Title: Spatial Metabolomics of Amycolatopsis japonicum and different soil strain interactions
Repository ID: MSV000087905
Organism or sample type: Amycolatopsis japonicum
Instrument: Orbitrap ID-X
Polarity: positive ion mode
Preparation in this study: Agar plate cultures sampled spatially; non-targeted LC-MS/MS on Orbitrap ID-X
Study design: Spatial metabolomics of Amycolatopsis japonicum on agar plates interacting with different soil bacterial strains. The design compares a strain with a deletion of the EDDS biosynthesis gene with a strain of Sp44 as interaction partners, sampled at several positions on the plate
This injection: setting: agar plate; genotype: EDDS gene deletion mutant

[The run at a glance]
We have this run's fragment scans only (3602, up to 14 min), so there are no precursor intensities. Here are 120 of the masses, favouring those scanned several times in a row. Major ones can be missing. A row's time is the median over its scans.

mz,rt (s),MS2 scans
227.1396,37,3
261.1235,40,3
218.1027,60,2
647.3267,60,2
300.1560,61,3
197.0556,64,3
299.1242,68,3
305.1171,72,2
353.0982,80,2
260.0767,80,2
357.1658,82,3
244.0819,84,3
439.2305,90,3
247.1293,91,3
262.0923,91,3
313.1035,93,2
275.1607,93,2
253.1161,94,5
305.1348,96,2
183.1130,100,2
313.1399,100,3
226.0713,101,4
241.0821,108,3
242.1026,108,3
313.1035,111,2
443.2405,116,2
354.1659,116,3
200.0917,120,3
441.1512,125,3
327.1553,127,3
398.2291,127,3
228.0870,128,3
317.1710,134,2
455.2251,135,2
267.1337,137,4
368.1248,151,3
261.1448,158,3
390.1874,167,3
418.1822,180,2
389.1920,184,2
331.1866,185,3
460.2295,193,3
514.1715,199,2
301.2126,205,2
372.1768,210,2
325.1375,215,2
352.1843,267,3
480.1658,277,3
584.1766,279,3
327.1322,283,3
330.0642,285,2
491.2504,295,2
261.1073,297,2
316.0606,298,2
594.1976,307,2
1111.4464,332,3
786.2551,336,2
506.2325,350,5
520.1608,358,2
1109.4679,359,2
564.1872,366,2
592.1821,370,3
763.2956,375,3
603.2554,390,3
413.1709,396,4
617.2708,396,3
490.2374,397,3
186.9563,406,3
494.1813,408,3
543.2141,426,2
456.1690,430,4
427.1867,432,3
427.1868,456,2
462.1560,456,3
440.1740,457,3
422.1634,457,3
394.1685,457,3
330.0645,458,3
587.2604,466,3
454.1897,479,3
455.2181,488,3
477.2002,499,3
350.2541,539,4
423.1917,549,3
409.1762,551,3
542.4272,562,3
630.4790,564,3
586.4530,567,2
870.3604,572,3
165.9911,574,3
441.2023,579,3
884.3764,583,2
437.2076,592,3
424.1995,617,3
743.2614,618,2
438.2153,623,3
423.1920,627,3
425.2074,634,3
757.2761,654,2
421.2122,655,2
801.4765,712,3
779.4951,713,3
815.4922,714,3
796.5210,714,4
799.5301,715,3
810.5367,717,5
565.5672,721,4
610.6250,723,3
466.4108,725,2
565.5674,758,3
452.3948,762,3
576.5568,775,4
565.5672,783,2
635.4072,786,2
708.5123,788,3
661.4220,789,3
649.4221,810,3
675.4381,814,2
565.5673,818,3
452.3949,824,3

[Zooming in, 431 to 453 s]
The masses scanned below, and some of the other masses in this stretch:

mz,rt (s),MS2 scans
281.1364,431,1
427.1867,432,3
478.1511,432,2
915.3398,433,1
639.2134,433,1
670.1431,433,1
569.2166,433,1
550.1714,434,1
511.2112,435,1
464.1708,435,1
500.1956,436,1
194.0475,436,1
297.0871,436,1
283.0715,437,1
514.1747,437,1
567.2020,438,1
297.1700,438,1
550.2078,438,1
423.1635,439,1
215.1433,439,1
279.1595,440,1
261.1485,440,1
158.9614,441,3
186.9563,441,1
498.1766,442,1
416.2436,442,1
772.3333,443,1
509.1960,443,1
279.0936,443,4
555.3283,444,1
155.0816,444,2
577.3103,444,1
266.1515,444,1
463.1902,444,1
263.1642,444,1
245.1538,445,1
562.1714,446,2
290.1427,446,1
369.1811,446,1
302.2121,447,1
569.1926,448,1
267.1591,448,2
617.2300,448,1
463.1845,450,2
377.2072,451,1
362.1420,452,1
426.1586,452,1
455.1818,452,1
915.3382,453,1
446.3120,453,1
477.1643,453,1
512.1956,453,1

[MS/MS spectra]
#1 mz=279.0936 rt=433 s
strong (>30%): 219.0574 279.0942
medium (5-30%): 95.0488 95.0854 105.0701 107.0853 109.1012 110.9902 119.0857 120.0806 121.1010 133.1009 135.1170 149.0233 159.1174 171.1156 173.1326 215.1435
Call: Ion formula probably C18H16OP+. A better scan would help confirm this. Some main peaks are unassigned, so the spectrum may be mixed.

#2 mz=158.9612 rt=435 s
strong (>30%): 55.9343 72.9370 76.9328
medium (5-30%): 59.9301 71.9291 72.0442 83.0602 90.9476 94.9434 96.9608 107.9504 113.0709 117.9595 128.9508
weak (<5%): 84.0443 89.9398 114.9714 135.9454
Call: Likely inorganic or metal-containing ion.

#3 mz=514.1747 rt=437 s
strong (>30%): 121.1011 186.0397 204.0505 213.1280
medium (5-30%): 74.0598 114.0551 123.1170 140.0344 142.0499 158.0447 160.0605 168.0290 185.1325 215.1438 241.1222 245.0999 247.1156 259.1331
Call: Small ions: 160.0605 C6H10NO4+, 158.0447 C6H8NO4+, 142.0499 C6H8NO3+, 140.0344 C6H6NO3+, 123.1170 C9H15+, 121.1011 C9H13+, 114.0551 C5H8NO2+, 74.0598 C3H8NO+. Tentative formulas, best first: C23H32NO10S+ 0.26. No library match.

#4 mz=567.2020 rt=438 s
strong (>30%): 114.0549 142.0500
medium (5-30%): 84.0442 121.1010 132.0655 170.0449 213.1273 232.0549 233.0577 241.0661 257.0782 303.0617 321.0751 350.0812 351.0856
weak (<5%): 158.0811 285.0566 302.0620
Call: Small ions: 170.0449 C7H8NO4+, 142.0500 C6H8NO3+, 132.0655 C5H10NO3+, 121.1010 C9H13+, 114.0549 C5H8NO2+, 84.0442 C4H6NO+. No formula scored well. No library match.

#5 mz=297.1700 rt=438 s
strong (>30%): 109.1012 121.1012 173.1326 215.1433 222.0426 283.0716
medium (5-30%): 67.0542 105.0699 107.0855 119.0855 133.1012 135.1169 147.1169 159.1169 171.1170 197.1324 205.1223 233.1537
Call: Ion formula probably C16H25O5+.
Assigned peaks: 67.0542 C5H7+; 105.0699 C8H9+; 107.0855 C8H11+; 109.1012 C8H13+; 119.0855 C9H11+; 121.1012 C9H13+; 133.1012 C10H13+; 135.1169 C10H15+; 147.1169 C11H15+; 159.1169 C12H15+; 171.1170 C13H15+; 173.1326 C13H17+; 197.1324 C15H17+; 205.1223 C13H17O2+ loss of C3H8O3; 215.1433 C15H19O+; 233.1537 C15H21O2+ loss of CH2O2 + H2O

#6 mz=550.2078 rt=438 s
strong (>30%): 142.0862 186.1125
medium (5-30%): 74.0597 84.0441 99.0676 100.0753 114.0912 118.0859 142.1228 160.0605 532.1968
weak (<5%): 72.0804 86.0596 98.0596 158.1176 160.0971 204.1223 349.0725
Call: Ion formula probably C30H32NO9+. Class: Naphthopyrans.
Assigned peaks: 72.0804 C4H10N+; 74.0597 C3H8NO+; 84.0441 C4H6NO+; 98.0596 C5H8NO+; 100.0753 C5H10NO+; 114.0912 C6H12NO+; 118.0859 C5H12NO2+; 142.0862 C7H12NO2+; 142.1228 C8H16NO+; 160.0605 C6H10NO4+; 186.1125 C9H16NO3+; 532.1968 C30H30NO8+ loss of H2O

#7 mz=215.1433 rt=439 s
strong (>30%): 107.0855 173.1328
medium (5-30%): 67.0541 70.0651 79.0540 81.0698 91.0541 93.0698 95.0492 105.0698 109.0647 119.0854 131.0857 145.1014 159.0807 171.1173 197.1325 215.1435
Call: Ion formula C15H19O+; adduct and structure open.
Assigned peaks: 67.0541 C5H7+; 79.0540 C6H7+; 81.0698 C6H9+; 91.0541 C7H7+; 93.0698 C7H9+; 95.0492 C6H7O+; 105.0698 C8H9+; 107.0855 C8H11+; 109.0647 C7H9O+; 119.0854 C9H11+ loss of C6H8O; 131.0857 C10H11+ loss of C5H8O; 145.1014 C11H13+ loss of C4H6O; 159.0807 C11H11O+ loss of C4H8; 171.1173 C13H15+ loss of C2H4O; 173.1328 C13H17+ loss of C2H2O; 197.1325 C15H17+ loss of H2O; 215.1435 precursor

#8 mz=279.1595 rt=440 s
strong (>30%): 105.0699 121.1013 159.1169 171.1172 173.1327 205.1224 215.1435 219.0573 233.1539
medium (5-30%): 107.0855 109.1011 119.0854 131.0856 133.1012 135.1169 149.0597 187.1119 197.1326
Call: Ion C16H23O4+, likely [M+H]+ of C16H22O4; structure open.
Assigned peaks: 105.0699 C8H9+; 107.0855 C8H11+; 109.1011 C8H13+; 119.0854 C9H11+; 121.1013 C9H13+; 131.0856 C10H11+; 133.1012 C10H13+; 135.1169 C10H15+; 149.0597 C9H9O2+; 159.1169 C12H15+; 171.1172 C13H15+; 173.1327 C13H17+; 187.1119 C13H15O+ loss of C3H8O3; 197.1326 C15H17+; 205.1224 C13H17O2+ loss of C3H6O2; 215.1435 C15H19O+ loss of CH2O2 + H2O; 233.1539 C15H21O2+ loss of CH2O2

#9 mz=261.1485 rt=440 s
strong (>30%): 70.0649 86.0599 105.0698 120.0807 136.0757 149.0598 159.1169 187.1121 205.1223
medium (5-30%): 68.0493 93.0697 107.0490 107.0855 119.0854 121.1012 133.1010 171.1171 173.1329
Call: Comes out with scan 8, and together they fit one molecule, C16H22O4, as [M+H]+ there and [M+H-H2O]+ here. Without that clue: Small ions: 173.1329 C13H17+, 171.1171 C13H15+, 159.1169 C12H15+, 133.1010 C10H13+, 121.1012 C9H13+, 119.0854 C9H11+, 107.0855 C8H11+, 107.0490 C7H7O+, 105.0698 C8H9+, 93.0697 C7H9+, 86.0599 C4H8NO+, 70.0649 C4H8N+, 68.0493 C4H6N+. No formula scored well. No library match.

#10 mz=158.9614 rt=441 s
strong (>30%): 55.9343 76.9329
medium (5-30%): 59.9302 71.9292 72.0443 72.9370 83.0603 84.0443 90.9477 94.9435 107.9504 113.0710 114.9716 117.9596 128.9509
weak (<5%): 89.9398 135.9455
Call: Likely salt cluster ion.

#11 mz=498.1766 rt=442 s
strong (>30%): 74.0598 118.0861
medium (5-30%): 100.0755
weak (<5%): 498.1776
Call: Small ions: 118.0861 C5H12NO2+, 100.0755 C5H10NO+, 74.0598 C3H8NO+. No formula scored well. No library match.

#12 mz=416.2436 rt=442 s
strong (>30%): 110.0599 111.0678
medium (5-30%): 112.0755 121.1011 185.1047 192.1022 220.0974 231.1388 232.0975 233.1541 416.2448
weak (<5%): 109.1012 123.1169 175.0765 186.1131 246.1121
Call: Ion formula probably C24H34NO5+.
Assigned peaks: 110.0599 C6H8NO+; 112.0755 C6H10NO+; 121.1011 C9H13+; 186.1131 C9H16NO3+; 192.1022 C11H14NO2+; 220.0974 C12H14NO3+; 231.1388 C15H19O2+; 232.0975 C13H14NO3+; 233.1541 C15H21O2+; 416.2448 precursor

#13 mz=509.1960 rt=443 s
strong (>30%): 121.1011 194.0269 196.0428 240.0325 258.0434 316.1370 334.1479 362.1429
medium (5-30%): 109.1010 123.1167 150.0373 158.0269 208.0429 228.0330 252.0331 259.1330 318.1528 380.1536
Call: Ion formula probably C24H33N2O8S+.
Assigned peaks: 109.1010 C8H13+; 121.1011 C9H13+; 123.1167 C9H15+; 150.0373 C8H8NS+; 158.0269 C6H8NO2S+; 194.0269 C9H8NO2S+; 196.0428 C9H10NO2S+; 208.0429 C10H10NO2S+; 228.0330 C9H10NO4S+; 240.0325 C10H10NO4S+; 252.0331 C11H10NO4S+; 258.0434 C10H12NO5S+; 259.1330 C16H19O3+; 316.1370 C18H22NO2S+; 318.1528 C18H24NO2S+; 334.1479 C18H24NO3S+; 362.1429 C19H24NO4S+; 380.1536 C19H26NO5S+

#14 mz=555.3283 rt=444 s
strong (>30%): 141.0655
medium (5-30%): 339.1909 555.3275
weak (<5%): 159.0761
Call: Small ions: 141.0655 C6H9N2O2+. Tentative formulas, best first: C28H47N2O9+ 0.47. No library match.

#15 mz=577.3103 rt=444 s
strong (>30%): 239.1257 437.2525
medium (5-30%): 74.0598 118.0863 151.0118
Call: Small ions: 118.0863 C5H12NO2+, 74.0598 C3H8NO+. Tentative formulas, best first: C28H46N2NaO9+ 0.47. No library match.

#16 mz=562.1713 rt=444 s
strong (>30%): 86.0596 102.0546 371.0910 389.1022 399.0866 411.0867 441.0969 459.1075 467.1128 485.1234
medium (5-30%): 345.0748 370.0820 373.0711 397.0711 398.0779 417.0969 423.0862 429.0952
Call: Tentative formulas, best first: C30H28NO10+ 0.85. Under C30H28NO10+: peaks explained: 485.1234 C28H21O8+, 467.1128 C28H19O7+, 459.1075 C26H19O8+, 441.0969 C26H17O7+, 429.0952 C25H17O7+, 417.0969 C24H17O7+, 411.0867 C25H15O6+, 399.0866 C24H15O6+, 397.0711 C24H13O6+, 389.1022 C23H17O6+, 373.0711 C22H13O6+, 371.0910 C23H15O5+, 345.0748 C21H13O5+, 102.0546 C4H8NO2+, 86.0596 C4H8NO+. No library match.

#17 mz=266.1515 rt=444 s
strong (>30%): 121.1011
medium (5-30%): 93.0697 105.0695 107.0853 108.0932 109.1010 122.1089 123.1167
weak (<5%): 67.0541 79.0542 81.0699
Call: Small ions: 123.1167 C9H15+, 121.1011 C9H13+, 109.1010 C8H13+, 107.0853 C8H11+, 105.0695 C8H9+, 93.0697 C7H9+. No formula scored well. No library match.

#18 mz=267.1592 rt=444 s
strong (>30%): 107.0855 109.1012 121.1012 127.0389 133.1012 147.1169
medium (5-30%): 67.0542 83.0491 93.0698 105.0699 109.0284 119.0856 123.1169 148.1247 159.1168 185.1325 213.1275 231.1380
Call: Ion formula C15H23O4+; adduct and structure open.
Assigned peaks: 67.0542 C5H7+; 83.0491 C5H7O+; 93.0698 C7H9+; 105.0699 C8H9+; 107.0855 C8H11+; 109.0284 C6H5O2+; 109.1012 C8H13+; 119.0856 C9H11+; 121.1012 C9H13+; 123.1169 C9H15+; 127.0389 C6H7O3+; 133.1012 C10H13+; 147.1169 C11H15+; 148.1247 C11H16+•; 159.1168 C12H15+; 185.1325 C14H17+; 213.1275 C15H17O+ loss of 3 H2O; 231.1380 C15H19O2+ loss of 2 H2O

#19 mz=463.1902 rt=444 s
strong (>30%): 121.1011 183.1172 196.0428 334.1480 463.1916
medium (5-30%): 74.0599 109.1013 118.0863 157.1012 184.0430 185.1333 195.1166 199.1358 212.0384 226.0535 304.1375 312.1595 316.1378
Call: Ion formula probably C23H31N2O6S+.
Assigned peaks: 74.0599 C3H8NO+; 109.1013 C8H13+; 118.0863 C5H12NO2+; 121.1011 C9H13+; 157.1012 C12H13+; 183.1172 C14H15+; 184.0430 C8H10NO2S+; 185.1333 C14H17+; 196.0428 C9H10NO2S+; 199.1358 C14H17N+•; 212.0384 C9H10NO3S+; 226.0535 C10H12NO3S+; 304.1375 C17H22NO2S+; 312.1595 C19H22NO3+; 334.1480 C18H24NO3S+; 463.1916 precursor

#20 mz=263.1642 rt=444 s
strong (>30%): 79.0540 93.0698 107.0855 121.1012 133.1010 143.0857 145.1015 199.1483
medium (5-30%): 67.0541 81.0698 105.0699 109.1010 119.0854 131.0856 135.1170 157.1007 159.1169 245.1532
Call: Ion formula C16H23O3+; adduct and structure open.
Assigned peaks: 67.0541 C5H7+; 79.0540 C6H7+; 81.0698 C6H9+; 93.0698 C7H9+; 105.0699 C8H9+; 107.0855 C8H11+; 109.1010 C8H13+; 119.0854 C9H11+; 121.1012 C9H13+; 131.0856 C10H11+; 133.1010 C10H13+; 135.1170 C10H15+; 143.0857 C11H11+; 145.1015 C11H13+; 157.1007 C12H13+; 159.1169 C12H15+; 199.1483 C15H19+ loss of CH2O2 + H2O; 245.1532 C16H21O2+ loss of H2O

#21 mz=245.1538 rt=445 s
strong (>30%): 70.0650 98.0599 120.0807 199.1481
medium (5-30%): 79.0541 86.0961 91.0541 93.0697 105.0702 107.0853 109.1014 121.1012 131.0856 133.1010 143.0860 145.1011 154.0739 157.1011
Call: Precursor loses CH2O2 to 199.1481. Small ions: 157.1011 C12H13+, 145.1011 C11H13+, 143.0860 C11H11+, 133.1010 C10H13+, 131.0856 C10H11+, 121.1012 C9H13+, 109.1014 C8H13+, 107.0853 C8H11+, 105.0702 C8H9+, 93.0697 C7H9+, 91.0541 C7H7+, 86.0961 C5H12N+, 79.0541 C6H7+, 70.0650 C4H8N+. No formula scored well. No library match.

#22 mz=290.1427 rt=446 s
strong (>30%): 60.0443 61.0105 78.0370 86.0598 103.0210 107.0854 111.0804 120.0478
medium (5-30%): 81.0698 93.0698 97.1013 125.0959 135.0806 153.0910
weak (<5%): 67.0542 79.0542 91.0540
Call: Ion formula probably C13H24NO4S+.
Candidates for C13H23NO4S [M+H]+, with the chance of each: 0.10 CC(=O)NCCSC1CC(=O)OC1CCCCCO (in silico); 0.90 something else
Assigned peaks: 60.0443 C2H6NO+; 61.0105 C2H5S+; 67.0542 C5H7+; 78.0370 C2H8NS+; 79.0542 C6H7+; 81.0698 C6H9+; 86.0598 C4H8NO+; 91.0540 C7H7+; 93.0698 C7H9+; 97.1013 C7H13+; 103.0210 C4H7OS+; 107.0854 C8H11+; 111.0804 C7H11O+; 120.0478 C4H10NOS+; 125.0959 C8H13O+; 135.0806 C9H11O+; 153.0910 C9H13O2+

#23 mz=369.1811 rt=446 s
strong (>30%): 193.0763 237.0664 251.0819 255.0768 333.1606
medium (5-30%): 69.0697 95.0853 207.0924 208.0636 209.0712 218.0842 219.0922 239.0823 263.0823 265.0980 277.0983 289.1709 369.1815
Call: Ion C21H25N2O4+, likely [M+H]+ of C21H24N2O4; structure open. Class: Diazanaphthalenes.
Assigned peaks: 69.0697 C5H9+; 95.0853 C7H11+; 193.0763 C13H9N2+; 207.0924 C14H11N2+; 208.0636 C13H8N2O+•; 209.0712 C13H9N2O+; 218.0842 C15H10N2+•; 219.0922 C15H11N2+; 237.0664 C14H9N2O2+; 239.0823 C14H11N2O2+; 251.0819 C15H11N2O2+; 255.0768 C14H11N2O3+; 265.0980 C16H13N2O2+; 333.1606 C21H21N2O2+ loss of 2 H2O; 369.1815 precursor

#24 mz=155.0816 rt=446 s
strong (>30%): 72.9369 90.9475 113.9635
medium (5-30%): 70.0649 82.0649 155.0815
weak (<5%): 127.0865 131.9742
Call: Ion formula probably C7H11N2O2+. Some main peaks are unassigned, so the spectrum may be mixed.

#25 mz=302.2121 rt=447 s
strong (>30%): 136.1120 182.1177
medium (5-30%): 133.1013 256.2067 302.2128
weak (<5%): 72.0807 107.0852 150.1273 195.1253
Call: Ion C19H28NO2+, likely [M+H]+ of C19H27NO2; structure open.
Candidates for C19H27NO2 [M+H]+, with the chance of each: 0.17 CC1C2NC3(C)CC(C(=O)OC45CC6CC(C4)C(C6)C5)C12C3; 0.09 Cc1cc(C)c(C2(C)C(=O)NC3(CCCCC3)C2O)c(C)c1; 0.08 COC(=O)CC1C(Cc2ccccc2)CC2C(C)CC1N2C; 0.66 something else
Assigned peaks: 133.1013 C10H13+; 136.1120 C9H14N+; 150.1273 C10H16N+; 182.1177 C10H16NO2+; 256.2067 C18H26N+ loss of CH2O2; 302.2128 precursor

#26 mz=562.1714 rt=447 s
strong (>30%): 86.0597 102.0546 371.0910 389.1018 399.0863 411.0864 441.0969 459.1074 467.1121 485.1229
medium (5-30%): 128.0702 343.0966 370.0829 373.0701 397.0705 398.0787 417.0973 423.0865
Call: Tentative formulas, best first: C30H28NO10+ 0.84. Under C30H28NO10+: assigned ions: 485.1229 C28H21O8+, 467.1121 C28H19O7+, 459.1074 C26H19O8+, 441.0969 C26H17O7+, 417.0973 C24H17O7+, 411.0864 C25H15O6+, 399.0863 C24H15O6+, 397.0705 C24H13O6+, 389.1018 C23H17O6+, 373.0701 C22H13O6+, 371.0910 C23H15O5+, 343.0966 C22H15O4+, 128.0702 C6H10NO2+, 102.0546 C4H8NO2+, 86.0597 C4H8NO+. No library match.

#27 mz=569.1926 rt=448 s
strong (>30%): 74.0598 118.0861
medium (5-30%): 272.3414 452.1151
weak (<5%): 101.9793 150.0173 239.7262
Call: Small ions: 118.0861 C5H12NO2+, 74.0598 C3H8NO+. Tentative formulas, best first: C32H29N2O8+ 0.23. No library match.

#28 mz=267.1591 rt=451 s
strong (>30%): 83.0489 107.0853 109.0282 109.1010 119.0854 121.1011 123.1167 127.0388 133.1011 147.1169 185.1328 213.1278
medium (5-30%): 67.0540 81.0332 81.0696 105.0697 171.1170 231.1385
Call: Ion formula C15H23O4+; adduct and structure open.
Assigned peaks: 67.0540 C5H7+; 81.0332 C5H5O+; 81.0696 C6H9+; 83.0489 C5H7O+; 105.0697 C8H9+; 107.0853 C8H11+; 109.0282 C6H5O2+; 109.1010 C8H13+; 119.0854 C9H11+; 121.1011 C9H13+; 123.1167 C9H15+; 127.0388 C6H7O3+; 133.1011 C10H13+; 147.1169 C11H15+; 171.1170 C13H15+; 185.1328 C14H17+; 213.1278 C15H17O+ loss of 3 H2O; 231.1385 C15H19O2+ loss of 2 H2O

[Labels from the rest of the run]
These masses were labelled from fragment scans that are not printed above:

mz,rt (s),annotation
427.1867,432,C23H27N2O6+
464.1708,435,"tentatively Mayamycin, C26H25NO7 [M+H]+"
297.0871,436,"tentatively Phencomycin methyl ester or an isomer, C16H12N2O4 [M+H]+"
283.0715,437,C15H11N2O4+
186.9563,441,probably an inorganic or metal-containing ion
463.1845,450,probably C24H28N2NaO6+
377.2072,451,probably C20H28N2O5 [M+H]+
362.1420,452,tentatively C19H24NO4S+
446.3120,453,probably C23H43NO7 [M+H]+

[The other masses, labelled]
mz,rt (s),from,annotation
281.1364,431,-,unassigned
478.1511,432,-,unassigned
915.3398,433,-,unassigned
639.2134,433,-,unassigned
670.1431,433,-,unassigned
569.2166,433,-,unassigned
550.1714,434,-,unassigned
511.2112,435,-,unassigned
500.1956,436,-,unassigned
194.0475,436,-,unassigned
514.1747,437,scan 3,unassigned
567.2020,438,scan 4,unassigned
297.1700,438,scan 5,tentatively C16H25O5+
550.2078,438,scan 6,tentatively C30H32NO9+
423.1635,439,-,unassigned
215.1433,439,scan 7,C15H19O+
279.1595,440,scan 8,probably C16H22O4 [M+H]+
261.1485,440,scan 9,unassigned
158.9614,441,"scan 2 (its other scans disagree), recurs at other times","probably an inorganic or metal-containing ion (perhaps background, or a peak's tail)"
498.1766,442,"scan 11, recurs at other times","unassigned (perhaps background, or a peak's tail)"
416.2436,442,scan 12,tentatively C24H34NO5+
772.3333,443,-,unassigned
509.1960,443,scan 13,tentatively C24H33N2O8S+
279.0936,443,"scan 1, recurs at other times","tentatively C18H16OP+ (the spectrum may be mixed) (perhaps background, or a peak's tail)"
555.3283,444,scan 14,unassigned
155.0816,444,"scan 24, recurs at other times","tentatively C7H11N2O2+ (the spectrum may be mixed) (perhaps background, or a peak's tail)"
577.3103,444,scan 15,unassigned
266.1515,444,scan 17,unassigned
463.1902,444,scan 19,tentatively C23H31N2O6S+
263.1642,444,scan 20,C16H23O3+
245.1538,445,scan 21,unassigned
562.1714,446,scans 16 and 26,unassigned
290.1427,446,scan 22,tentatively C13H24NO4S+
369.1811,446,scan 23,probably C21H24N2O4 [M+H]+
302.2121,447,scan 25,probably C19H27NO2 [M+H]+
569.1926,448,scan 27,unassigned
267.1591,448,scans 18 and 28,C15H23O4+
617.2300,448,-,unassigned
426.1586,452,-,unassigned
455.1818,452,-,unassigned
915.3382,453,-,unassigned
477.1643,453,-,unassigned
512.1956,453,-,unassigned